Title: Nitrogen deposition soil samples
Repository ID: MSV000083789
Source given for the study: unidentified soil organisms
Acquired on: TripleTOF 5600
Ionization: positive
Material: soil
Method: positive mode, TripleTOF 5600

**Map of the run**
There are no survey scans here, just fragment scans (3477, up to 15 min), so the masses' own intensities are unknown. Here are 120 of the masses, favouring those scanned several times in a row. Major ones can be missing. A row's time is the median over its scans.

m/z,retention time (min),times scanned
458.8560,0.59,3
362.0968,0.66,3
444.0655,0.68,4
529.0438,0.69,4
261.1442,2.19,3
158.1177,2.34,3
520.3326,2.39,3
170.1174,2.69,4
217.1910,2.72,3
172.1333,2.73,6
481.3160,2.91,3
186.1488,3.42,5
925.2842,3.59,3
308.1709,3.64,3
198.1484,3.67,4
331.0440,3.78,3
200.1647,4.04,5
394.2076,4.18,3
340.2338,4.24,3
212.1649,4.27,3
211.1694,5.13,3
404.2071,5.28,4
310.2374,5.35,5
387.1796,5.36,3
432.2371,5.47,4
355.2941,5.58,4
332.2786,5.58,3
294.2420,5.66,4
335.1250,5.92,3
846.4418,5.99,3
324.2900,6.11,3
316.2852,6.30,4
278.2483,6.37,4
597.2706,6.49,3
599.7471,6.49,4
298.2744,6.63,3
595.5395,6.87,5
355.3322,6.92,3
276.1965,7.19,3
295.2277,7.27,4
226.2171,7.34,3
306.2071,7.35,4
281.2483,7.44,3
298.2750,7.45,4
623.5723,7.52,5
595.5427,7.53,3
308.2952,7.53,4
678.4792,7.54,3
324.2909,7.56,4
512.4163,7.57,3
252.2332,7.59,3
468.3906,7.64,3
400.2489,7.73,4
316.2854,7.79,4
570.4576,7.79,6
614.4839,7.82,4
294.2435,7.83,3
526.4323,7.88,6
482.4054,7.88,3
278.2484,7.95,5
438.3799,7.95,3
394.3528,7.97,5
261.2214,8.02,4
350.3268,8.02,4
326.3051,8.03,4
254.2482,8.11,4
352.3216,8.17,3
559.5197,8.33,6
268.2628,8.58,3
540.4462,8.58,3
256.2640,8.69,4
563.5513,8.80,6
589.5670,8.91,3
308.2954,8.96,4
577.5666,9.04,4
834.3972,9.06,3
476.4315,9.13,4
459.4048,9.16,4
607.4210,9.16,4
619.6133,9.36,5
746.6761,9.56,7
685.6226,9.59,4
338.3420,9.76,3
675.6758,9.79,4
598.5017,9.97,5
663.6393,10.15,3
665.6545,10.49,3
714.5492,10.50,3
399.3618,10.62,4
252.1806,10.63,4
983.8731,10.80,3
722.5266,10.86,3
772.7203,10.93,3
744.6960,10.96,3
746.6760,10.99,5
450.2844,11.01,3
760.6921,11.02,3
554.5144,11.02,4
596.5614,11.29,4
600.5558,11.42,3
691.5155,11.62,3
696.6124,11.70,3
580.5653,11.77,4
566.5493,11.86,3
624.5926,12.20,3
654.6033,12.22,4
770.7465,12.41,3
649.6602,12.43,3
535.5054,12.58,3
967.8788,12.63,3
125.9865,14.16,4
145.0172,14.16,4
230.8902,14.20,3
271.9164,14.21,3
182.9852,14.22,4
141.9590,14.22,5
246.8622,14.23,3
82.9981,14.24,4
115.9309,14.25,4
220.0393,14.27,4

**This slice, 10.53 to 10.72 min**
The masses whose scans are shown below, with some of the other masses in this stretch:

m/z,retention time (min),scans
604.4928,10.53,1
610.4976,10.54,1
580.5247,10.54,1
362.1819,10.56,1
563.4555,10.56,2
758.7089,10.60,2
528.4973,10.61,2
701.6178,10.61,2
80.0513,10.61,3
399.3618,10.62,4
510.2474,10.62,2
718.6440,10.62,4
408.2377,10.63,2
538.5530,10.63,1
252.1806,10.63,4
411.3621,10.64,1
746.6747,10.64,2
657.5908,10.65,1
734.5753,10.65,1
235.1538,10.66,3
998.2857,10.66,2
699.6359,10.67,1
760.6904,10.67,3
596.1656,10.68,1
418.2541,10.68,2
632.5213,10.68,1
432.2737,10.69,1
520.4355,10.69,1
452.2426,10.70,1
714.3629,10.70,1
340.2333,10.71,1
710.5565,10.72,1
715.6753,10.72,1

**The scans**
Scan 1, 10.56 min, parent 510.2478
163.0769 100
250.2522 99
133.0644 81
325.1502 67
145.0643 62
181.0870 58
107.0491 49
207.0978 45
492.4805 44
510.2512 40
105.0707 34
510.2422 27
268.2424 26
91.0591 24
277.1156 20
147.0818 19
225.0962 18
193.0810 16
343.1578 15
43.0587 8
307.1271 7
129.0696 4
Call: Tentative composition C29H36NO7+. Another ion of the same compound would help confirm this.
Assigned peaks:
- 105.0707: C8H9+
- 107.0491: C7H7O+
- 129.0696: C10H9+
- 133.0644: C9H9O+
- 145.0643: C10H9O+
- 147.0818: C10H11O+
- 163.0769: C10H11O2+
- 181.0870: C10H13O3+
- 225.0962: C8H17O7+
- 510.2512: C29H36NO7+ precursor

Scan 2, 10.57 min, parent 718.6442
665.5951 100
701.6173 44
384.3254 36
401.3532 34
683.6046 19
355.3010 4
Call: C44H84N3O4+; most likely C44H80N2O4 as [M+NH4]+. No structure assigned.
Assigned peaks:
- 355.3010: C25H39O+
- 401.3532: C26H45N2O+
- 665.5951: C44H77N2O2+ (2 H2O + NH3 lost)
- 683.6046: C44H79N2O3+ (H2O + NH3 lost)
- 701.6173: C44H81N2O4+ (NH3 lost)

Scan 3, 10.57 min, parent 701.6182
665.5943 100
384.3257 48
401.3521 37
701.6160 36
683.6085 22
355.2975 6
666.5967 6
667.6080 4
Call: [M+H]+ of C44H80N2O4; a weak lead is CCCCCCC(O)CCCCCCCCCCC(=O)NCc1cccc(CNC(=O)CCCCCCCCCCC(O)CCCCCC)c1 or something close to it.
Assigned peaks:
- 384.3257: C26H42NO+
- 401.3521: C26H45N2O+
- 665.5943: C44H77N2O2+ (2 H2O lost)
- 683.6085: C44H79N2O3+ (H2O lost)
- 701.6160: C44H81N2O4+ precursor

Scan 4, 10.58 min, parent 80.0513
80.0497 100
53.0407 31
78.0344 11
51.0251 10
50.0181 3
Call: The ion is C5H6N+.

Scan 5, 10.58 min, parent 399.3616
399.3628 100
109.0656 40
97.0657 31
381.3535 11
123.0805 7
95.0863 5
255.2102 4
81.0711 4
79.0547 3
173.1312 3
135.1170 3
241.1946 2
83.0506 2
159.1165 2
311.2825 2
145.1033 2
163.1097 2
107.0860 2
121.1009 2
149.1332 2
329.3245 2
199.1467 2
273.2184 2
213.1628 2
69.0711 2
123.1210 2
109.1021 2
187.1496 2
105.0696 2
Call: Tentatively campest-4-en-3-one, CC(C)C(C)CCC(C)C1CCC2C3CCC4=CC(=O)CCC4(C)C3CCC12C (C28H46O, [M+H]+).
Ranked candidates for C28H46O [M+H]+:
- 0.69 campest-4-en-3-one, CC(C)C(C)CCC(C)C1CCC2C3CCC4=CC(=O)CCC4(C)C3CCC12C
- 0.03 CCC(C)CCCC(C)C1CCC2C3CCC4=CC(=O)CCC4(C)C3CCC12C
- 0.28 none of these
Assigned peaks:
- 69.0711: C5H9+
- 79.0547: C6H7+
- 81.0711: C6H9+
- 83.0506: C5H7O+
- 95.0863: C7H11+
- 97.0657: C6H9O+
- 105.0696: C8H9+
- 107.0860: C8H11+
- 109.0656: C7H9O+
- 109.1021: C8H13+
- 121.1009: C9H13+
- 123.0805: C8H11O+
- 135.1170: C10H15+
- 149.1332: C11H17+
- 159.1165: C12H15+
- 173.1312: C13H17+
- 187.1496: C14H19+
- 199.1467: C15H19+
- 213.1628: C16H21+
- 241.1946: C18H25+
- 255.2102: C19H27+
- 381.3535: C28H45+ (H2O lost)
- 399.3628: C28H47O+ precursor

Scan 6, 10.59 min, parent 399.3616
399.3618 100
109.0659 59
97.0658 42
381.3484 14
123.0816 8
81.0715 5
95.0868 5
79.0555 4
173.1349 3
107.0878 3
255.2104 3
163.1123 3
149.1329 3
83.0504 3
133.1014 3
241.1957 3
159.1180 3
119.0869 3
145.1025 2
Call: Tentatively campest-4-en-3-one, CC(C)C(C)CCC(C)C1CCC2C3CCC4=CC(=O)CCC4(C)C3CCC12C (C28H46O, [M+H]+).
Ranked candidates for C28H46O [M+H]+:
- 0.69 campest-4-en-3-one, CC(C)C(C)CCC(C)C1CCC2C3CCC4=CC(=O)CCC4(C)C3CCC12C
- 0.03 CCC(C)CCCC(C)C1CCC2C3CCC4=CC(=O)CCC4(C)C3CCC12C
- 0.28 none of these
Assigned peaks:
- 79.0555: C6H7+
- 81.0715: C6H9+
- 83.0504: C5H7O+
- 95.0868: C7H11+
- 97.0658: C6H9O+
- 109.0659: C7H9O+
- 119.0869: C9H11+
- 123.0816: C8H11O+
- 133.1014: C10H13+
- 145.1025: C11H13+
- 149.1329: C11H17+
- 159.1180: C12H15+
- 163.1123: C11H15O+
- 241.1957: C18H25+
- 255.2104: C19H27+
- 381.3484: C28H45+ (H2O lost)
- 399.3618: C28H47O+ precursor

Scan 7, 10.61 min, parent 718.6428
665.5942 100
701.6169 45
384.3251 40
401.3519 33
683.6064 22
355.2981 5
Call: C44H84N3O4+; most likely C44H80N2O4 as [M+NH4]+. No structure assigned.
Assigned peaks:
- 401.3519: C26H45N2O+
- 665.5942: C44H77N2O2+ (2 H2O + NH3 lost)
- 683.6064: C44H79N2O3+ (H2O + NH3 lost)
- 701.6169: C44H81N2O4+ (NH3 lost)

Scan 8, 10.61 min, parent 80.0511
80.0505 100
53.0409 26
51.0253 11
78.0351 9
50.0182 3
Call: The ion is C5H6N+.

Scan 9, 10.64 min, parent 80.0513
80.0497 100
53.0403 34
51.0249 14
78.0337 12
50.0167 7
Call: The ion is C5H6N+.

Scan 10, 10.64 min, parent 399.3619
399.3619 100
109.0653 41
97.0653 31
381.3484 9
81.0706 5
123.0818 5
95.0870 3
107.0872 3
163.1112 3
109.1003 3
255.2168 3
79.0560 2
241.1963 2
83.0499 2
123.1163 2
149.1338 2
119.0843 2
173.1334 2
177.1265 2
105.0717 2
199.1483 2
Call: Tentatively campest-4-en-3-one, CC(C)C(C)CCC(C)C1CCC2C3CCC4=CC(=O)CCC4(C)C3CCC12C (C28H46O, [M+H]+). Likely class: Steroids and steroid derivatives.
Ranked candidates for C28H46O [M+H]+:
- 0.69 campest-4-en-3-one, CC(C)C(C)CCC(C)C1CCC2C3CCC4=CC(=O)CCC4(C)C3CCC12C
- 0.03 CCC(C)CCCC(C)C1CCC2C3CCC4=CC(=O)CCC4(C)C3CCC12C
- 0.28 none of these
Assigned peaks:
- 81.0706: C6H9+
- 83.0499: C5H7O+
- 95.0870: C7H11+
- 97.0653: C6H9O+
- 107.0872: C8H11+
- 109.0653: C7H9O+
- 109.1003: C8H13+
- 119.0843: C9H11+
- 123.0818: C8H11O+
- 123.1163: C9H15+
- 149.1338: C11H17+
- 163.1112: C11H15O+
- 173.1334: C13H17+
- 177.1265: C12H17O+
- 199.1483: C15H19+
- 241.1963: C18H25+
- 381.3484: C28H45+ (H2O lost)
- 399.3619: C28H47O+ precursor

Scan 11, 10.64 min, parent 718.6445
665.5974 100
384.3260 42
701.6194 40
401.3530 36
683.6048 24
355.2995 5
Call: C44H84N3O4+; most likely C44H80N2O4 as [M+NH4]+. No structure assigned.
Assigned peaks:
- 401.3530: C26H45N2O+
- 665.5974: C44H77N2O2+ (2 H2O + NH3 lost)
- 683.6048: C44H79N2O3+ (H2O + NH3 lost)
- 701.6194: C44H81N2O4+ (NH3 lost)

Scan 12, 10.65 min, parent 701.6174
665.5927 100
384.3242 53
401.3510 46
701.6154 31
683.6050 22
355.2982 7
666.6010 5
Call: [M+H]+ of C44H80N2O4; a weak lead is CCCCCCC(O)CCCCCCCCCCC(=O)NCc1cccc(CNC(=O)CCCCCCCCCCC(O)CCCCCC)c1 or something close to it. Likely class: Fatty Acyls.
Assigned peaks:
- 401.3510: C26H45N2O+
- 665.5927: C44H77N2O2+ (2 H2O lost)
- 683.6050: C44H79N2O3+ (H2O lost)
- 701.6154: C44H81N2O4+ precursor

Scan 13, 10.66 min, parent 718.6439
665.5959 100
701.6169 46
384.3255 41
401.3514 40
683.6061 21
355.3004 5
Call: C44H84N3O4+; most likely C44H80N2O4 as [M+NH4]+. No structure assigned.
Assigned peaks:
- 355.3004: C25H39O+
- 401.3514: C26H45N2O+
- 665.5959: C44H77N2O2+ (2 H2O + NH3 lost)
- 683.6061: C44H79N2O3+ (H2O + NH3 lost)
- 701.6169: C44H81N2O4+ (NH3 lost)

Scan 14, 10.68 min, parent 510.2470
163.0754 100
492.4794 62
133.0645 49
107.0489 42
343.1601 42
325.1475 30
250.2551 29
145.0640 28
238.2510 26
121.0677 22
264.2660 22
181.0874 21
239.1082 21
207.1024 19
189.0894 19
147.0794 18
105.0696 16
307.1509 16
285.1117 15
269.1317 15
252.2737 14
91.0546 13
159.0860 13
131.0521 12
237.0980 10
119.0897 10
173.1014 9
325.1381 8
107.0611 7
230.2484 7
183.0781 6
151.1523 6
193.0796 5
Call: Tentative composition C29H36NO7+. Another ion of the same compound would help confirm this.
Assigned peaks:
- 91.0546: C7H7+
- 105.0696: C8H9+
- 107.0489: C7H7O+
- 133.0645: C9H9O+
- 145.0640: C10H9O+
- 147.0794: C10H11O+
- 163.0754: C10H11O2+
- 181.0874: C10H13O3+
- 189.0894: C12H13O2+
- 207.1024: C12H15O3+
- 237.0980: C9H17O7+
- 239.1082: C16H15O2+
- 269.1317: C21H17+
- 285.1117: C17H17O4+

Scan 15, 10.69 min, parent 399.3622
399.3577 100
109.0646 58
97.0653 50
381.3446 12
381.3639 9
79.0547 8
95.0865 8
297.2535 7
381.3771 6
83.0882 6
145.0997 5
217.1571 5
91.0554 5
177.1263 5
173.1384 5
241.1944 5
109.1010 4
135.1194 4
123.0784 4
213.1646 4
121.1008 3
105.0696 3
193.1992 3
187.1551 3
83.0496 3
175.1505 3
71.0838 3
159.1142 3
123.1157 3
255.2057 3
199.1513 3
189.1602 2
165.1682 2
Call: Formula candidates: C28H47O+, score 0.71. Assuming C28H47O+: fragment formulas: 241.1944 C18H25+, 217.1571 C15H21O+, 213.1646 C16H21+, 177.1263 C12H17O+, 123.1157 C9H15+, 121.1008 C9H13+, 109.1010 C8H13+, 109.0646 C7H9O+, 105.0696 C8H9+, 97.0653 C6H9O+, 95.0865 C7H11+, 91.0554 C7H7+, 83.0496 C5H7O+, 79.0547 C6H7+.

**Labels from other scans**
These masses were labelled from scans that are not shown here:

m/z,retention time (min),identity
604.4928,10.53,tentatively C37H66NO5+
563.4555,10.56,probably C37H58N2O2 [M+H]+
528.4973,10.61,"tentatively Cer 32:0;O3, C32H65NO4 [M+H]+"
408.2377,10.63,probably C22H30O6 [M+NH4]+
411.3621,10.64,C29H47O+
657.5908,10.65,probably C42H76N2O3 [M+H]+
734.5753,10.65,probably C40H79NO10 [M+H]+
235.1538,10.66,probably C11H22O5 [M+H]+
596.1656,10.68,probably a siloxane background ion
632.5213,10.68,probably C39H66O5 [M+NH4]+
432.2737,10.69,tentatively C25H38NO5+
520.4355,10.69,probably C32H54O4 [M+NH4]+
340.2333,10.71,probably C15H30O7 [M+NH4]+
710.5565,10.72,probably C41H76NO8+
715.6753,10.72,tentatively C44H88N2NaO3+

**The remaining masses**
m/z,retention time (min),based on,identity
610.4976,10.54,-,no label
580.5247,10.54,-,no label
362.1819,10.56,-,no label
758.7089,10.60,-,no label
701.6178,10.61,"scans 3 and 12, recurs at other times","tentatively CCCCCCC(O)CCCCCCCCCCC(=O)NCc1cccc(CNC(=O)CCCCCCCCCCC(O)CCCCCC)c1 or an isomer, C44H80N2O4 [M+H]+, usually a lab contaminant (perhaps background, or a peak's tail)"
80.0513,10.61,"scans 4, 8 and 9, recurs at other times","probably C5H6N+ (perhaps background, or a peak's tail)"
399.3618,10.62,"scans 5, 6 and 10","tentatively campest-4-en-3-one, C28H46O [M+H]+"
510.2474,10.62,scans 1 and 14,tentatively C29H36NO7+
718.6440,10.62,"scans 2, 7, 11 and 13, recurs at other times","probably C44H80N2O4 [M+NH4]+ (perhaps background, or a peak's tail)"
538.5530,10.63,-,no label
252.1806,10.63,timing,probably [M+NH4]+ of the molecule that gives 235.1538 (C11H22O5)
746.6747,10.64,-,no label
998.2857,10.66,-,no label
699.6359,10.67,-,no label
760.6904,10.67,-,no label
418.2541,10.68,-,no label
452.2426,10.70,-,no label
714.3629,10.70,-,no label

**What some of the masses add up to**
- At 10.66 min, 2 masses probably come from one molecule, C11H22O5: 235.1538 [M+H]+ and 252.1806 [M+NH4]+.